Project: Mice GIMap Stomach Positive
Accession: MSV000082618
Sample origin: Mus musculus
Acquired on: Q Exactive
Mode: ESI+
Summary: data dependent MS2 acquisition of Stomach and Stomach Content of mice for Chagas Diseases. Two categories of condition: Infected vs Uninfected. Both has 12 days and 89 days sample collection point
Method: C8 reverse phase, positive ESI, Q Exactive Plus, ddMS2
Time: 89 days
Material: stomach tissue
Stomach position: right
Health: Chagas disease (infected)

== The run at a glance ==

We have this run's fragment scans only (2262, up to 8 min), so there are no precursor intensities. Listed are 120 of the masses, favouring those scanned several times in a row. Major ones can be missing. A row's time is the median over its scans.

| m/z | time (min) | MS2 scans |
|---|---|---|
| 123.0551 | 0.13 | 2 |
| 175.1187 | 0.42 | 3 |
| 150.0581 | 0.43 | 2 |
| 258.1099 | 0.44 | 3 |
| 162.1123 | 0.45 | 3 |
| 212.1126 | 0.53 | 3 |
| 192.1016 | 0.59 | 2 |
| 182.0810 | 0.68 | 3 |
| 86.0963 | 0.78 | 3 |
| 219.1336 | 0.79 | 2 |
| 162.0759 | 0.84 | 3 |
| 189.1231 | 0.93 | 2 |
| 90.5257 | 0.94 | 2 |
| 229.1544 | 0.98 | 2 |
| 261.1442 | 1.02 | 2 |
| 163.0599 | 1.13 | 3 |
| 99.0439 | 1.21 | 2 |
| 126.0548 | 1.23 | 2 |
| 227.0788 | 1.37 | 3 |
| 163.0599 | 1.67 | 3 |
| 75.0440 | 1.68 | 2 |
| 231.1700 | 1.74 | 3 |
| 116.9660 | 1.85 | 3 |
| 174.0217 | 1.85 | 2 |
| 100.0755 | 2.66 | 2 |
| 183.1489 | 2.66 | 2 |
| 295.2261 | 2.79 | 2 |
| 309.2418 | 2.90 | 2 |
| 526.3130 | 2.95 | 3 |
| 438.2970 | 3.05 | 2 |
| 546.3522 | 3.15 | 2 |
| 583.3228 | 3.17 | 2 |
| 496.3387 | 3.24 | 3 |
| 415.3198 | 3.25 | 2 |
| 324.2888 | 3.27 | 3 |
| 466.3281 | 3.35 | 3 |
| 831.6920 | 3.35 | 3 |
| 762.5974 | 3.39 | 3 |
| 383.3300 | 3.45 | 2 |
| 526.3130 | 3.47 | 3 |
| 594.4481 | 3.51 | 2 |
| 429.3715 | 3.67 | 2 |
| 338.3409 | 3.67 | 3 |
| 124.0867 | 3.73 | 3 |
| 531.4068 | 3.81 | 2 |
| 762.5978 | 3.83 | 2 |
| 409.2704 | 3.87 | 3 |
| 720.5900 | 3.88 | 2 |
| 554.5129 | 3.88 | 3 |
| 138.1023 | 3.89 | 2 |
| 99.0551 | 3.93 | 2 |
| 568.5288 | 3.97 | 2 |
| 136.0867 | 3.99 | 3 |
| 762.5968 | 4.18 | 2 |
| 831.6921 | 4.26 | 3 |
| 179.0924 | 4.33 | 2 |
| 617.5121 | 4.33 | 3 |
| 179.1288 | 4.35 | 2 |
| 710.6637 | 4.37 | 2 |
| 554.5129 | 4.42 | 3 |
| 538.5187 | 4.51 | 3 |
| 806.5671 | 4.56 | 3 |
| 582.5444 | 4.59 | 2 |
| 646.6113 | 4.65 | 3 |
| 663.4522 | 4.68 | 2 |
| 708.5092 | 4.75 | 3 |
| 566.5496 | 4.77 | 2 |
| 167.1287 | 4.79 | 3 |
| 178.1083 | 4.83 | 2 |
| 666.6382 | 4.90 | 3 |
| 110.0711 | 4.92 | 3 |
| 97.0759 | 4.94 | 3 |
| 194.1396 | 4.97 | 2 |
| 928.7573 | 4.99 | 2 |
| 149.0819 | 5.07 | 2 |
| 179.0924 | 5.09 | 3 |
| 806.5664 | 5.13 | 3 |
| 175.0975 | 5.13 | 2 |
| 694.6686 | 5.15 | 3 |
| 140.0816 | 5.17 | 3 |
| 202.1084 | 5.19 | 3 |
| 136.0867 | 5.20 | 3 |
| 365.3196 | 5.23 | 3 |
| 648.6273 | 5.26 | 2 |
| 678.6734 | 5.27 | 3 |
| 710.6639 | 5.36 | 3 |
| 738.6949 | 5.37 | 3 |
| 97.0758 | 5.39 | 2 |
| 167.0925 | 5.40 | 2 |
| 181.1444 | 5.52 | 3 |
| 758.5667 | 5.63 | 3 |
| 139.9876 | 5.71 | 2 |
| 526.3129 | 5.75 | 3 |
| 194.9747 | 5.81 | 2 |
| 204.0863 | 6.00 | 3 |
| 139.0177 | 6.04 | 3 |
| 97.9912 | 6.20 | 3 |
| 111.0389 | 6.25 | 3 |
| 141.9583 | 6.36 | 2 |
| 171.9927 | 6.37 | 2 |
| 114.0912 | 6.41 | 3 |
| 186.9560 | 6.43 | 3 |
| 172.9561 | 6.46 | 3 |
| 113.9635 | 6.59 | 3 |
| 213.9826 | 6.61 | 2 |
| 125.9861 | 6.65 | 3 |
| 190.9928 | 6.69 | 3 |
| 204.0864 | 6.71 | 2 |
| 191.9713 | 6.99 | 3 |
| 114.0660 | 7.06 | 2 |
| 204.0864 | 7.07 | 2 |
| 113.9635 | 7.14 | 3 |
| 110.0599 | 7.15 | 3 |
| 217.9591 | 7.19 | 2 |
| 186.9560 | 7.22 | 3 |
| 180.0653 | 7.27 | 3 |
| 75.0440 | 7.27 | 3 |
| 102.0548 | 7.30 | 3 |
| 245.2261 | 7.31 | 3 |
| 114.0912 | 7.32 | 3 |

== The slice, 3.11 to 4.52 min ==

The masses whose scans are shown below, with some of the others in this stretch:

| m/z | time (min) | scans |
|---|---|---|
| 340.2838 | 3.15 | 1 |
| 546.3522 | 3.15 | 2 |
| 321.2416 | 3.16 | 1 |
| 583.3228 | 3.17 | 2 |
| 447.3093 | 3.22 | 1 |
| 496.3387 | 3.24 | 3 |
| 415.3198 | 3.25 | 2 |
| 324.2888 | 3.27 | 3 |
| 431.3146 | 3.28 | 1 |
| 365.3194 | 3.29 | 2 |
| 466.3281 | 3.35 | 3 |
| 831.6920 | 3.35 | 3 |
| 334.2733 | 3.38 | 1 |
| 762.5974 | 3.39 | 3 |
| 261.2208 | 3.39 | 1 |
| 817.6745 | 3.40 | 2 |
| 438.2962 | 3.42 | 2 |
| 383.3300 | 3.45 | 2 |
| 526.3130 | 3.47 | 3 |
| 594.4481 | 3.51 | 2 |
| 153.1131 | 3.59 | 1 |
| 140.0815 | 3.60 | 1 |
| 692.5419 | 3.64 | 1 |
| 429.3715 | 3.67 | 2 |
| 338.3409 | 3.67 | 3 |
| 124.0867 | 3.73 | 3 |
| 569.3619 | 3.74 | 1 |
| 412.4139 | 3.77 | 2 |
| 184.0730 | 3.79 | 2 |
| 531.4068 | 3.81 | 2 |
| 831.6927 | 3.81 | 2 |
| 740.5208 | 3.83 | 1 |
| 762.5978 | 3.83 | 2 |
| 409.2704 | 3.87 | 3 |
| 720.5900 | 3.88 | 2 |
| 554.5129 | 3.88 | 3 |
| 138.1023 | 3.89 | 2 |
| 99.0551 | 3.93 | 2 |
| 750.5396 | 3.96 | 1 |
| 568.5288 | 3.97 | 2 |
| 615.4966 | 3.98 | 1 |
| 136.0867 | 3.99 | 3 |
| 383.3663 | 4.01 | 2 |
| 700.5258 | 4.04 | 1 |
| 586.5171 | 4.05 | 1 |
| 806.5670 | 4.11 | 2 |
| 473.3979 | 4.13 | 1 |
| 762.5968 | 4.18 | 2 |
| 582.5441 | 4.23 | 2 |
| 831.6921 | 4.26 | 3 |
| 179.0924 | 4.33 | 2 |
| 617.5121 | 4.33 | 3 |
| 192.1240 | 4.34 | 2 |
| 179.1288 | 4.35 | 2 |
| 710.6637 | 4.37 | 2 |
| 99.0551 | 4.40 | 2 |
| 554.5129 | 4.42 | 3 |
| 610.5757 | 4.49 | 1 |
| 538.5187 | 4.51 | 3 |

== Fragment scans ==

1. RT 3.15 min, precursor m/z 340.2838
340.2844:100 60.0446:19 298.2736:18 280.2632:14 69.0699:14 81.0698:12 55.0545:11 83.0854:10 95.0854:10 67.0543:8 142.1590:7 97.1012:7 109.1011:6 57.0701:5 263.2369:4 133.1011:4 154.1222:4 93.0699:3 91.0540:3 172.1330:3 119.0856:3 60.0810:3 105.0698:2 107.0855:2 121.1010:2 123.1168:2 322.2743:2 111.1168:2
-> C20H38NO3+; most likely C20H37NO3 as [M+H]+. No structure assigned. Confidence 0.79. Class: Fatty Acyls.
Peak formulas, by exact mass: 340.2844 precursor | 322.2743 C20H36NO2+ (H2O lost) | 298.2736 C18H36NO2+ (C2H2O lost) | 280.2632 C18H34NO+ (C2H4O2 lost) | 263.2369 C18H31O+ (C2H7NO2 lost) | 172.1330 C9H18NO2+ | 154.1222 C9H16NO+ | 142.1590 C9H20N+ | 133.1011 C10H13+ | 123.1168 C9H15+ | 121.1010 C9H13+ | 119.0856 C9H11+ | 111.1168 C8H15+ | 109.1011 C8H13+ | 107.0855 C8H11+ | 105.0698 C8H9+ | 97.1012 C7H13+ | 95.0854 C7H11+ | 93.0699 C7H9+ | 91.0540 C7H7+ | 83.0854 C6H11+ | 81.0698 C6H9+ | 69.0699 C5H9+ | 67.0543 C5H7+ | 60.0810 C3H10N+ | 60.0446 C2H6NO+ | 57.0701 C4H9+ | 55.0545 C4H7+

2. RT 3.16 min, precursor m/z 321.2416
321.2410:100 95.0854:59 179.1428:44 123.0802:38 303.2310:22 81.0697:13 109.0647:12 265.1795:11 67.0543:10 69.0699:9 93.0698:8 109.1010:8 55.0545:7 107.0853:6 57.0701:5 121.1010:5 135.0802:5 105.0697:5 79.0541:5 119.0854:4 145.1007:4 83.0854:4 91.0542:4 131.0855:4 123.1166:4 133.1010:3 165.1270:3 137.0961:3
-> The ion is C20H33O3+. Confidence 1.00.
Peak formulas, by exact mass: 321.2410 precursor | 303.2310 C20H31O2+ (H2O lost) | 265.1795 C16H25O3+ (C4H8 lost) | 179.1428 C12H19O+ | 165.1270 C11H17O+ | 145.1007 C11H13+ | 137.0961 C9H13O+ | 135.0802 C9H11O+ | 133.1010 C10H13+ | 131.0855 C10H11+ | 123.1166 C9H15+ | 123.0802 C8H11O+ | 121.1010 C9H13+ | 119.0854 C9H11+ | 109.1010 C8H13+ | 109.0647 C7H9O+ | 107.0853 C8H11+ | 105.0697 C8H9+ | 95.0854 C7H11+ | 93.0698 C7H9+ | 91.0542 C7H7+ | 83.0854 C6H11+ | 81.0697 C6H9+ | 79.0541 C6H7+ | 69.0699 C5H9+ | 67.0543 C5H7+ | 57.0701 C4H9+ | 55.0545 C4H7+

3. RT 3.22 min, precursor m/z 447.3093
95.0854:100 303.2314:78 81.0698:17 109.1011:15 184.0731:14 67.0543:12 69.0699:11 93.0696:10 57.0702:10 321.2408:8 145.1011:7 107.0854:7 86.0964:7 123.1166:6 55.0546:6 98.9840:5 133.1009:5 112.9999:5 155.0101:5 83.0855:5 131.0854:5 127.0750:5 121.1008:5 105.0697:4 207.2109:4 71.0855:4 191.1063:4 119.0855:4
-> The ion is C27H43O5+. Confidence 0.96.
Peak formulas, by exact mass: 321.2408 C20H33O3+ | 303.2314 C20H31O2+ | 207.2109 C15H27+ | 191.1063 C12H15O2+ | 145.1011 C11H13+ | 133.1009 C10H13+ | 131.0854 C10H11+ | 127.0750 C7H11O2+ | 123.1166 C9H15+ | 121.1008 C9H13+ | 109.1011 C8H13+ | 107.0854 C8H11+ | 105.0697 C8H9+ | 95.0854 C7H11+ | 93.0696 C7H9+ | 83.0855 C6H11+ | 81.0698 C6H9+ | 71.0855 C5H11+ | 69.0699 C5H9+ | 67.0543 C5H7+ | 57.0702 C4H9+ | 55.0546 C4H7+
Ranked candidates for C27H42O5 [M+H]+: CC(C)CCCC(C)C1CCC2C(=CC(=O)OC3(C)CCC(O)CC3=O)C(=O)CCC21C (19%) | not listed (81%)

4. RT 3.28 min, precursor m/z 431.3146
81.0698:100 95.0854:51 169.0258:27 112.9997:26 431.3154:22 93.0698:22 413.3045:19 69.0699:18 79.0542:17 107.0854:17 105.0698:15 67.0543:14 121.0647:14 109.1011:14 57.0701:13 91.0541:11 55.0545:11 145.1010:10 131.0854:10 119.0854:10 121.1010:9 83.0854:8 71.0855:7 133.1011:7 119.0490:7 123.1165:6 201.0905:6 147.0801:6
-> Tentative composition C27H43O4+. Confidence 0.89.
Peak formulas, by exact mass: 431.3154 precursor | 413.3045 C27H41O3+ (H2O lost) | 201.0905 C13H13O2+ | 147.0801 C10H11O+ | 145.1010 C11H13+ | 133.1011 C10H13+ | 131.0854 C10H11+ | 123.1165 C9H15+ | 121.1010 C9H13+ | 121.0647 C8H9O+ | 119.0854 C9H11+ | 119.0490 C8H7O+ | 109.1011 C8H13+ | 107.0854 C8H11+ | 105.0698 C8H9+ | 95.0854 C7H11+ | 93.0698 C7H9+ | 91.0541 C7H7+ | 83.0854 C6H11+ | 81.0698 C6H9+ | 79.0542 C6H7+ | 71.0855 C5H11+ | 69.0699 C5H9+ | 67.0543 C5H7+ | 57.0701 C4H9+ | 55.0545 C4H7+

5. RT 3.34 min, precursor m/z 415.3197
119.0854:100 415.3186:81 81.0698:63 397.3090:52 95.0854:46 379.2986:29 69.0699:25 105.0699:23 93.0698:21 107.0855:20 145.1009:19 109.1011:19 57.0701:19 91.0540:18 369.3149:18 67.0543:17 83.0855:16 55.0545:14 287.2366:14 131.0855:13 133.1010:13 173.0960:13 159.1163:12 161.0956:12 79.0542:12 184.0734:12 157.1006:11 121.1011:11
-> The ion is C27H43O3+. Confidence 0.99.
Peak formulas, by exact mass: 415.3186 precursor | 397.3090 C27H41O2+ (H2O lost) | 379.2986 C27H39O+ (2 H2O lost) | 369.3149 C26H41O+ (CH2O2 lost) | 287.2366 C20H31O+ | 173.0960 C12H13O+ | 161.0956 C11H13O+ | 159.1163 C12H15+ | 157.1006 C12H13+ | 145.1009 C11H13+ | 133.1010 C10H13+ | 131.0855 C10H11+ | 121.1011 C9H13+ | 119.0854 C9H11+ | 109.1011 C8H13+ | 107.0855 C8H11+ | 105.0699 C8H9+ | 95.0854 C7H11+ | 93.0698 C7H9+ | 91.0540 C7H7+ | 83.0855 C6H11+ | 81.0698 C6H9+ | 79.0542 C6H7+ | 69.0699 C5H9+ | 67.0543 C5H7+ | 57.0701 C4H9+ | 55.0545 C4H7+
Ranked candidates: CC(C)CCCC(C)C1CCC2C3CC(=O)C4(O)CC(O)CC(O)C4(C)C3C(O)CC12C as [M+H-2H2O]+ (6%) | CC(C)CCCC(C)C1CCC2(O)C3=CC(=O)C4(O)CC(O)CCC4(C)C3CCC12C as [M+H-H2O]+ (3%) | CC(C)CCCC(C)C1CCC(C2=CC(O)C3(O)CC(O)CCC3(C)C2=O)C1(C)CCO as [M+H-2H2O]+ (3%) | not listed (88%)

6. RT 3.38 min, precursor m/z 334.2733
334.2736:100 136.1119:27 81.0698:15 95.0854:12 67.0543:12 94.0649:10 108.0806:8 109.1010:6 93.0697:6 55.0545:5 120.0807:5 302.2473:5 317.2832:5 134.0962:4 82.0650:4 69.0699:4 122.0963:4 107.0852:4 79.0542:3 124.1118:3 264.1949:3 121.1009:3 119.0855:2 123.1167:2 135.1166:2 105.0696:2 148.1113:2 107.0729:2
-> The ion is C21H36NO2+. Confidence 0.98.
Peak formulas, by exact mass: 334.2736 precursor | 302.2473 C20H32NO+ (CH4O lost) | 264.1949 C16H26NO2+ (C5H10 lost) | 148.1113 C10H14N+ | 136.1119 C9H14N+ | 135.1166 C10H15+ | 134.0962 C9H12N+ | 124.1118 C8H14N+ | 123.1167 C9H15+ | 122.0963 C8H12N+ | 121.1009 C9H13+ | 120.0807 C8H10N+ | 119.0855 C9H11+ | 109.1010 C8H13+ | 108.0806 C7H10N+ | 107.0852 C8H11+ | 105.0696 C8H9+ | 95.0854 C7H11+ | 94.0649 C6H8N+ | 93.0697 C7H9+ | 82.0650 C5H8N+ | 81.0698 C6H9+ | 79.0542 C6H7+ | 69.0699 C5H9+ | 67.0543 C5H7+ | 55.0545 C4H7+

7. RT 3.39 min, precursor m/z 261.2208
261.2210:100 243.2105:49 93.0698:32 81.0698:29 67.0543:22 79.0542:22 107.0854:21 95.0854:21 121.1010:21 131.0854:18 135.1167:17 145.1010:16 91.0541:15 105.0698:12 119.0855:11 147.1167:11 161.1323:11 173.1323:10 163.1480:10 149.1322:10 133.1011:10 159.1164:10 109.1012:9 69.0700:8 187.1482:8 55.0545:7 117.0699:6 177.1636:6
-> The ion is C18H29O+. Confidence 1.00.
Peak formulas, by exact mass: 261.2210 precursor | 243.2105 C18H27+ (H2O lost) | 187.1482 C14H19+ (C4H10O lost) | 177.1636 C13H21+ (C5H8O lost) | 173.1323 C13H17+ (C5H12O lost) | 163.1480 C12H19+ (C6H10O lost) | 161.1323 C12H17+ | 159.1164 C12H15+ | 149.1322 C11H17+ | 147.1167 C11H15+ | 145.1010 C11H13+ | 135.1167 C10H15+ | 133.1011 C10H13+ | 131.0854 C10H11+ | 121.1010 C9H13+ | 119.0855 C9H11+ | 117.0699 C9H9+ | 109.1012 C8H13+ | 107.0854 C8H11+ | 105.0698 C8H9+ | 95.0854 C7H11+ | 93.0698 C7H9+ | 91.0541 C7H7+ | 81.0698 C6H9+ | 79.0542 C6H7+ | 69.0700 C5H9+ | 67.0543 C5H7+ | 55.0545 C4H7+

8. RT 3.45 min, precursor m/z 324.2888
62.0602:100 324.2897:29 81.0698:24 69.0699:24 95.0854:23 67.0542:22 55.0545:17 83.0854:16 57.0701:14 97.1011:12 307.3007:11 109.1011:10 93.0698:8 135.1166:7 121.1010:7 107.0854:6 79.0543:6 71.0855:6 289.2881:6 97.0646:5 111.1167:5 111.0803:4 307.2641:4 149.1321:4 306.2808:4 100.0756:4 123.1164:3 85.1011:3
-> Tentatively the lipid NAE 18:2 (C20H37NO2, [M+H]+). Confidence 0.67.
Peak formulas, by exact mass: 324.2897 precursor | 135.1166 C10H15+ | 121.1010 C9H13+ | 111.1167 C8H15+ | 111.0803 C7H11O+ | 109.1011 C8H13+ | 107.0854 C8H11+ | 97.1011 C7H13+ | 97.0646 C6H9O+ | 95.0854 C7H11+ | 93.0698 C7H9+ | 83.0854 C6H11+ | 81.0698 C6H9+ | 79.0543 C6H7+ | 71.0855 C5H11+ | 69.0699 C5H9+ | 67.0542 C5H7+ | 62.0602 C2H8NO+ | 57.0701 C4H9+ | 55.0545 C4H7+

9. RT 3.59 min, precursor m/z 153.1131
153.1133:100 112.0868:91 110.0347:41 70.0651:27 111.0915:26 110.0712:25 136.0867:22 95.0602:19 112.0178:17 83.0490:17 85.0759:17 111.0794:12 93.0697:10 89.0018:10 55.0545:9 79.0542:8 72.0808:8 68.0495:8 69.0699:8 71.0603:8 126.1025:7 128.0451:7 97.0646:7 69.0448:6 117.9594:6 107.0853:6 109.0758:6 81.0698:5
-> The ion is C7H13N4+. Confidence 0.94.
Peak formulas, by exact mass: 153.1133 precursor | 136.0867 C7H10N3+ (NH3 lost) | 126.1025 C6H12N3+ (HCN lost) | 112.0868 C5H10N3+ (C2H3N lost) | 111.0915 C6H11N2+ (CH2N2 lost) | 110.0712 C5H8N3+ (C2H5N lost) | 109.0758 C6H9N2+ (CH4N2 lost) | 95.0602 C5H7N2+ (C2H6N2 lost) | 85.0759 C4H9N2+ (C3H4N2 lost) | 72.0808 C4H10N+ (C3H3N3 lost) | 71.0603 C3H7N2+ (C4H6N2 lost) | 70.0651 C4H8N+ (C3H5N3 lost) | 69.0699 C5H9+ (C2H4N4 lost) | 69.0448 C3H5N2+ (C4H8N2 lost) | 68.0495 C4H6N+ (C3H7N3 lost) | 55.0545 C4H7+ (C3H6N4 lost)

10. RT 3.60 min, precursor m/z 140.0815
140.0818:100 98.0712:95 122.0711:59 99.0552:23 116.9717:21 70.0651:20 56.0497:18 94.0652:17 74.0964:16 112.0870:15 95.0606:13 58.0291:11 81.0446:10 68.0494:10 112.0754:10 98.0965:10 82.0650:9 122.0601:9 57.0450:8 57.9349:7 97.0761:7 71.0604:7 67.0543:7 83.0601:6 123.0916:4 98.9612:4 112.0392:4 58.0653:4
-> C6H10N3O+; most likely C6H9N3O as [M+H]+. No structure assigned. Confidence 0.85.
Peak formulas, by exact mass: 140.0818 precursor | 122.0711 C6H8N3+ (H2O lost) | 112.0870 C5H10N3+ (CO lost) | 99.0552 C4H7N2O+ (C2H3N lost) | 98.0712 C4H8N3+ (C2H2O lost) | 97.0761 C5H9N2+ (HNCO lost) | 95.0606 C5H7N2+ (CH3NO lost) | 83.0601 C4H7N2+ (C2H3NO lost) | 82.0650 C5H8N+ (CH2N2O lost) | 81.0446 C4H5N2+ (C2H5NO lost) | 71.0604 C3H7N2+ (C3H3NO lost) | 70.0651 C4H8N+ (C2H2N2O lost) | 68.0494 C4H6N+ (C2H4N2O lost) | 67.0543 C5H7+ (CH3N3O lost) | 58.0653 C3H8N+ (C3H2N2O lost) | 58.0291 C2H4NO+ (C4H6N2 lost) | 57.0450 C2H5N2+ (C4H5NO lost) | 56.0497 C3H6N+ (C3H4N2O lost)

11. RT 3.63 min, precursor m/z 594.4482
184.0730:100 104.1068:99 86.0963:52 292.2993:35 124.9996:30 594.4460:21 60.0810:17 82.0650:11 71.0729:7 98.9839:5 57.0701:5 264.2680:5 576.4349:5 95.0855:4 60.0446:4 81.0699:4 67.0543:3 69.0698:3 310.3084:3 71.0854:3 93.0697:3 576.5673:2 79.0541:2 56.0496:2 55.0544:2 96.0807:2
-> [M+H]+ of LPC 23:0, C31H64NO7P (rule-based lipid annotation). The spectrum gives chain length, not branching or attachment site.
Peak formulas, by exact mass: 594.4460 precursor | 292.2993 C20H38N+ | 264.2680 C18H34N+ | 184.0730 C5H15NO4P+ | 124.9996 C2H6O4P+ | 104.1068 C5H14NO+ | 98.9839 H4O4P+ | 95.0855 C7H11+ | 86.0963 C5H12N+ | 82.0650 C5H8N+ | 60.0810 C3H10N+ | 60.0446 C2H6NO+ | 57.0701 C4H9+

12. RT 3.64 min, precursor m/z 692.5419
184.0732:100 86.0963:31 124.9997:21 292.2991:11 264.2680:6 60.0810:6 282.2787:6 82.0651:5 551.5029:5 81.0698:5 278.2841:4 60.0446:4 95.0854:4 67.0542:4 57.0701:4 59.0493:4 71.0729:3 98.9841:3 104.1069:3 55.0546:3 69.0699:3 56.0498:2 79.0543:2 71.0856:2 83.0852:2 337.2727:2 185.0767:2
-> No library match. No formula scored well. Fragments with one fitting formula: 86.0963 C5H12N+, 82.0651 C5H8N+, 60.0810 C3H10N+.

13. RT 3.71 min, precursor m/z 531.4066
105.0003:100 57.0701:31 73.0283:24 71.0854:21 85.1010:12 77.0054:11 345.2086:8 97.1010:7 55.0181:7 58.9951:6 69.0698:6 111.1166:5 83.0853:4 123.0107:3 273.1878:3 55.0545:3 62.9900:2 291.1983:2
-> [M+H]+ of C30H58O5S; probably CCCCCCCCCCCCOC(=O)CCSCCC(=O)OCCCCCCC(O)CCCCC or a near isomer. Confidence 0.87. Class: Carboxylic acids and derivatives.
Peak formulas, by exact mass: 345.2086 C18H33O4S+ | 111.1166 C8H15+ | 105.0003 C3H5O2S+ | 97.1010 C7H13+ | 85.1010 C6H13+ | 77.0054 C2H5OS+ | 73.0283 C3H5O2+ | 71.0854 C5H11+ | 69.0698 C5H9+ | 58.9951 C2H3S+ | 57.0701 C4H9+ | 55.0181 C3H3O+

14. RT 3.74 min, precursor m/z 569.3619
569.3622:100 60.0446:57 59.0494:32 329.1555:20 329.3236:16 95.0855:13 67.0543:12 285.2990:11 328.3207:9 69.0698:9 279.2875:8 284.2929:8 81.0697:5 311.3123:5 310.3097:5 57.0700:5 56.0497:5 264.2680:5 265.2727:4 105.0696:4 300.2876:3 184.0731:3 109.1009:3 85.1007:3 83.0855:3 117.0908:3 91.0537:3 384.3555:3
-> Appears at about the same time as scan 13, and together they fit one molecule, C30H58O5S, as [M+H]+ there and [M+K]+ here. So this ion is probably C30H58KO5S+.
Peak formulas, by exact mass: 569.3622 precursor | 329.3236 C21H45S+ | 329.1555 C15H30KO3S+ | 117.0908 C6H13O2+ | 109.1009 C8H13+ | 105.0696 C8H9+ | 95.0855 C7H11+ | 91.0537 C7H7+ | 85.1007 C6H13+ | 83.0855 C6H11+ | 81.0697 C6H9+ | 69.0698 C5H9+ | 67.0543 C5H7+ | 59.0494 C3H7O+ | 57.0700 C4H9+

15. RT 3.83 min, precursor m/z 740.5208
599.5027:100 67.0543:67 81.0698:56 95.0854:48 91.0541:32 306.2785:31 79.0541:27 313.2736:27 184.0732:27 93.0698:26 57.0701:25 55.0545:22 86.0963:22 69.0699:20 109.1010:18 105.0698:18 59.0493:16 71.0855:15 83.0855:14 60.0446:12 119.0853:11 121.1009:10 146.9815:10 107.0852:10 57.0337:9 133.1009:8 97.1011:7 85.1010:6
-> The ion is C41H75NO8P+. Confidence 0.99. Class: Glycerophospholipids.
Peak formulas, by exact mass: 599.5027 C39H67O4+ | 313.2736 C19H37O3+ | 306.2785 C20H36NO+ | 184.0732 C5H15NO4P+ | 133.1009 C10H13+ | 121.1009 C9H13+ | 119.0853 C9H11+ | 109.1010 C8H13+ | 107.0852 C8H11+ | 105.0698 C8H9+ | 97.1011 C7H13+ | 95.0854 C7H11+ | 93.0698 C7H9+ | 91.0541 C7H7+ | 86.0963 C5H12N+ | 85.1010 C6H13+ | 83.0855 C6H11+ | 81.0698 C6H9+ | 79.0541 C6H7+ | 71.0855 C5H11+ | 69.0699 C5H9+ | 67.0543 C5H7+ | 60.0446 C2H6NO+ | 59.0493 C3H7O+ | 57.0701 C4H9+ | 57.0337 C3H5O+ | 55.0545 C4H7+

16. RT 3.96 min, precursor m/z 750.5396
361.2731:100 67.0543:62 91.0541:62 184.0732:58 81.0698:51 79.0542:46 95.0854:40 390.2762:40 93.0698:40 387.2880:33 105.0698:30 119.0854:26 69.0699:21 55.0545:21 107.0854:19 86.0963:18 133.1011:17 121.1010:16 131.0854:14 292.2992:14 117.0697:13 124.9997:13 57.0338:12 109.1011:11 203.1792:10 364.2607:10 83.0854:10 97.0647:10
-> The ion is C43H77NO7P+. Confidence 0.96. Class: Glycerophospholipids.
Peak formulas, by exact mass: 390.2762 C20H41NO4P+ | 387.2880 C25H39O3+ | 364.2607 C18H39NO4P+ | 361.2731 C23H37O3+ | 292.2992 C20H38N+ | 203.1792 C15H23+ | 184.0732 C5H15NO4P+ | 133.1011 C10H13+ | 131.0854 C10H11+ | 124.9997 C2H6O4P+ | 121.1010 C9H13+ | 119.0854 C9H11+ | 117.0697 C9H9+ | 109.1011 C8H13+ | 107.0854 C8H11+ | 105.0698 C8H9+ | 97.0647 C6H9O+ | 95.0854 C7H11+ | 93.0698 C7H9+ | 91.0541 C7H7+ | 86.0963 C5H12N+ | 83.0854 C6H11+ | 81.0698 C6H9+ | 79.0542 C6H7+ | 69.0699 C5H9+ | 67.0543 C5H7+ | 57.0338 C3H5O+ | 55.0545 C4H7+

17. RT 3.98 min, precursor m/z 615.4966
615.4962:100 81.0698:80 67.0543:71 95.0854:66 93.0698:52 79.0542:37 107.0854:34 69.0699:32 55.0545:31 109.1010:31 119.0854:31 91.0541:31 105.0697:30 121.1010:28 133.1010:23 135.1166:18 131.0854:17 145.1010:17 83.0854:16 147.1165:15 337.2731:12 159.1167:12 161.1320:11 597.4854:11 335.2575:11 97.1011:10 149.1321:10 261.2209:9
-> The ion is C39H67O5+. Confidence 0.99. Class: Glycerolipids.
Peak formulas, by exact mass: 615.4962 precursor | 597.4854 C39H65O4+ (H2O lost) | 337.2731 C21H37O3+ | 335.2575 C21H35O3+ | 261.2209 C18H29O+ | 161.1320 C12H17+ | 159.1167 C12H15+ | 149.1321 C11H17+ | 147.1165 C11H15+ | 145.1010 C11H13+ | 135.1166 C10H15+ | 133.1010 C10H13+ | 131.0854 C10H11+ | 121.1010 C9H13+ | 119.0854 C9H11+ | 109.1010 C8H13+ | 107.0854 C8H11+ | 105.0697 C8H9+ | 97.1011 C7H13+ | 95.0854 C7H11+ | 93.0698 C7H9+ | 91.0541 C7H7+ | 83.0854 C6H11+ | 81.0698 C6H9+ | 79.0542 C6H7+ | 69.0699 C5H9+ | 67.0543 C5H7+ | 55.0545 C4H7+

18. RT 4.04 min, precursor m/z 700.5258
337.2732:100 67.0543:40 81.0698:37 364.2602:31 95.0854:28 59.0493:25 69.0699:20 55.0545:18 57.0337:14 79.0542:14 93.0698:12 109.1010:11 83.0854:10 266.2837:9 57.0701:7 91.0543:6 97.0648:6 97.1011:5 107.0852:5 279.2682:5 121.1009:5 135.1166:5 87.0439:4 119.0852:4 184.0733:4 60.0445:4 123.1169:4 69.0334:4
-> The ion is C39H75NO7P+. Confidence 1.00. Class: Glycerophospholipids.
Peak formulas, by exact mass: 364.2602 C18H39NO4P+ | 337.2732 C21H37O3+ | 279.2682 C19H35O+ | 266.2837 C18H36N+ | 184.0733 C5H15NO4P+ | 135.1166 C10H15+ | 121.1009 C9H13+ | 119.0852 C9H11+ | 109.1010 C8H13+ | 107.0852 C8H11+ | 97.1011 C7H13+ | 97.0648 C6H9O+ | 95.0854 C7H11+ | 93.0698 C7H9+ | 91.0543 C7H7+ | 87.0439 C4H7O2+ | 83.0854 C6H11+ | 81.0698 C6H9+ | 79.0542 C6H7+ | 69.0699 C5H9+ | 67.0543 C5H7+ | 60.0445 C2H6NO+ | 59.0493 C3H7O+ | 57.0701 C4H9+ | 57.0337 C3H5O+ | 55.0545 C4H7+

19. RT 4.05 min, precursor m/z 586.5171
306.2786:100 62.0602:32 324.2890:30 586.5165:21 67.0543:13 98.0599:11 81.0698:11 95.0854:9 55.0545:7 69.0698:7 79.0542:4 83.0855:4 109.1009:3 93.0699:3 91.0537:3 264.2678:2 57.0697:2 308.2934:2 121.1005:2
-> Lipid Cer 36:2;O2 (C36H69NO3, [M+Na]+); chains and positions are not fixed. Another ion of the same compound would help confirm this. Confidence 0.90.
Peak formulas, by exact mass: 586.5165 precursor | 324.2890 C20H38NO2+ | 306.2786 C20H36NO+ | 98.0599 C5H8NO+ | 95.0854 C7H11+ | 81.0698 C6H9+ | 69.0698 C5H9+ | 67.0543 C5H7+ | 62.0602 C2H8NO+ | 55.0545 C4H7+

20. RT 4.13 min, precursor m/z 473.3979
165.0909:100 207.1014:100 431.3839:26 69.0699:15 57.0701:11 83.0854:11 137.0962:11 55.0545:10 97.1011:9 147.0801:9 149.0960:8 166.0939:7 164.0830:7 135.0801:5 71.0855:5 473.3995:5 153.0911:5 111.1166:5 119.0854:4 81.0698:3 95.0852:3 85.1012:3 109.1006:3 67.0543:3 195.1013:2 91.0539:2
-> Putatively alpha-TOCHOPHERYL ACETATE (C31H52O3, [M+H]+): CC(=O)Oc1c(C)c(C)c2c(c1C)CCC(C)(CCCC(C)CCCC(C)CCCC(C)C)O2 Chain, branch and double-bond positions are not determined.
Peak formulas, by exact mass: 473.3995 precursor | 207.1014 C12H15O3+ | 165.0909 C10H13O2+ | 153.0911 C9H13O2+ | 149.0960 C10H13O+ | 147.0801 C10H11O+ | 137.0962 C9H13O+ | 135.0801 C9H11O+ | 119.0854 C9H11+ | 111.1166 C8H15+ | 109.1006 C8H13+ | 97.1011 C7H13+ | 95.0852 C7H11+ | 85.1012 C6H13+ | 83.0854 C6H11+ | 81.0698 C6H9+ | 71.0855 C5H11+ | 69.0699 C5H9+ | 67.0543 C5H7+ | 57.0701 C4H9+ | 55.0545 C4H7+

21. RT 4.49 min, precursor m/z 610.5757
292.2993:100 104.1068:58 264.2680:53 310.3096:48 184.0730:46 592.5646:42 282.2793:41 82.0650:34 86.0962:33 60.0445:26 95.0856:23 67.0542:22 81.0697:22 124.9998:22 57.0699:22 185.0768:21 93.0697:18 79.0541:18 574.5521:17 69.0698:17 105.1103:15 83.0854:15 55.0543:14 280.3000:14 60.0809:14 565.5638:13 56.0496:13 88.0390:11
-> Formula only (level 4): C38H75NO4, [M+H]+.
Peak formulas, by exact mass: 592.5646 C38H74NO3+ (H2O lost) | 310.3096 C20H40NO+ | 292.2993 C20H38N+ | 282.2793 C18H36NO+ | 280.3000 C19H38N+ | 264.2680 C18H34N+ | 104.1068 C5H14NO+ | 95.0856 C7H11+ | 93.0697 C7H9+ | 88.0390 C3H6NO2+ | 86.0962 C5H12N+ | 83.0854 C6H11+ | 82.0650 C5H8N+ | 81.0697 C6H9+ | 79.0541 C6H7+ | 69.0698 C5H9+ | 67.0542 C5H7+ | 60.0809 C3H10N+ | 60.0445 C2H6NO+ | 57.0699 C4H9+ | 56.0496 C3H6N+ | 55.0543 C4H7+

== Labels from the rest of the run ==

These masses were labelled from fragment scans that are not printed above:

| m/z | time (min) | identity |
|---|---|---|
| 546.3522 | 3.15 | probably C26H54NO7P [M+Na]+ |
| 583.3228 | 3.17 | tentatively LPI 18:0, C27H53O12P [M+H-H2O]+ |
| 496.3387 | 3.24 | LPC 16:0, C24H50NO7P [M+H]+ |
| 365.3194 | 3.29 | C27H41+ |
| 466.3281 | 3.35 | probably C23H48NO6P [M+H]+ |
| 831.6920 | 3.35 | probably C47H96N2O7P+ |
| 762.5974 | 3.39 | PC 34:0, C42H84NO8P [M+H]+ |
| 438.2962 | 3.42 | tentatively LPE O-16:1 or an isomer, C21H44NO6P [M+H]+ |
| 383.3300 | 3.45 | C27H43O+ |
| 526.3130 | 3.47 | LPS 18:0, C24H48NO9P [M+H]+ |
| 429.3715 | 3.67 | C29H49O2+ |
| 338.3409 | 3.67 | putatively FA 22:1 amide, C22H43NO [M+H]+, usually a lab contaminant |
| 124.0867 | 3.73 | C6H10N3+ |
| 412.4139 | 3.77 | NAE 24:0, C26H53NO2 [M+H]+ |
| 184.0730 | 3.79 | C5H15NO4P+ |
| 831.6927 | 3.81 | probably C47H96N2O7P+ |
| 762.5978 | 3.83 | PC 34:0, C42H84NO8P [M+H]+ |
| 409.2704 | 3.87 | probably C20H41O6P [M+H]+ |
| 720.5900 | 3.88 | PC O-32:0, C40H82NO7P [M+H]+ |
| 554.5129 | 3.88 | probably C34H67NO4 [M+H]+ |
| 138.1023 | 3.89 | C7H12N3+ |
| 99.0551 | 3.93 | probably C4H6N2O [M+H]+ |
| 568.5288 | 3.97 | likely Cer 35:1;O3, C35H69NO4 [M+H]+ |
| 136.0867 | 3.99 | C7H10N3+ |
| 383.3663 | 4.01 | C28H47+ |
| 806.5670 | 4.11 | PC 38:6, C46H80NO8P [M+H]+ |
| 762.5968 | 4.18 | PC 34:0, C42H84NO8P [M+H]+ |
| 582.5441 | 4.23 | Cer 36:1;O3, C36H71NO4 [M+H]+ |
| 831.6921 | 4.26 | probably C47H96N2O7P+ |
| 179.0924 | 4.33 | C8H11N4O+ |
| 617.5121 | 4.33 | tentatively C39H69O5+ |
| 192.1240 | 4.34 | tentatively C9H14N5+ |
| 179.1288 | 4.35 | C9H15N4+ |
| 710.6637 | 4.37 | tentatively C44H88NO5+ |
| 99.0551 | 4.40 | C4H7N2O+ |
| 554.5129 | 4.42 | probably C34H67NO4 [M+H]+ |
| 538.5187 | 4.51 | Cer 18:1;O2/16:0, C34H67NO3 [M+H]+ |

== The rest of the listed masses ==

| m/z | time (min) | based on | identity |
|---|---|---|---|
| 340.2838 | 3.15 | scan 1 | probably C20H37NO3 [M+H]+ |
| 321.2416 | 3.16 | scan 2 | C20H33O3+ |
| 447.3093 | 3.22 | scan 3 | C27H43O5+ |
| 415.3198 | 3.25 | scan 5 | C27H43O3+ |
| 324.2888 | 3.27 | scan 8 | tentatively NAE 18:2, C20H37NO2 [M+H]+ |
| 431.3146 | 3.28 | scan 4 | tentatively C27H43O4+ |
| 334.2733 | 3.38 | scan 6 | C21H36NO2+ |
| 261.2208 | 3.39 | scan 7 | C18H29O+ |
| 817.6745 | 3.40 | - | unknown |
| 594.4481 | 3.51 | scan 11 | LPC 23:0, C31H64NO7P [M+H]+ |
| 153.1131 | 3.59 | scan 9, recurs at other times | C7H13N4+ (perhaps background, or a peak's tail) |
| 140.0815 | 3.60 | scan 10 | probably C6H9N3O [M+H]+ |
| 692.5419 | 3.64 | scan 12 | unknown |
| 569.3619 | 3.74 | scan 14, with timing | probably [M+K]+ of the molecule that gives 531.4068 (likely CCCCCCCCCCCCOC(=O)CCSCCC(=O)OCCCCCCC(O)CCCCC or an isomer), usually a lab contaminant |
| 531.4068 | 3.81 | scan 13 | likely CCCCCCCCCCCCOC(=O)CCSCCC(=O)OCCCCCCC(O)CCCCC or an isomer, C30H58O5S [M+H]+, usually a lab contaminant |
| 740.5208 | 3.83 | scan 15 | C41H75NO8P+ |
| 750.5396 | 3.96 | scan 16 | C43H77NO7P+ |
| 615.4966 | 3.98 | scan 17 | C39H67O5+ |
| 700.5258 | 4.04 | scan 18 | C39H75NO7P+ |
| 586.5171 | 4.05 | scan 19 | likely Cer 36:2;O2, C36H69NO3 [M+Na]+ |
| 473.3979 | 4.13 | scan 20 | putatively alpha-TOCHOPHERYL ACETATE or an isomer, C31H52O3 [M+H]+ |
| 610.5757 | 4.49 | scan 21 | probably C38H75NO4 [M+H]+ |

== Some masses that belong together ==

- At 3.81 min, 2 masses probably come from one molecule, likely CCCCCCCCCCCCOC(=O)CCSCCC(=O)OCCCCCCC(O)CCCCC or an isomer (C30H58O5S), usually a lab contaminant: 531.4068 [M+H]+ and 569.3619 [M+K]+.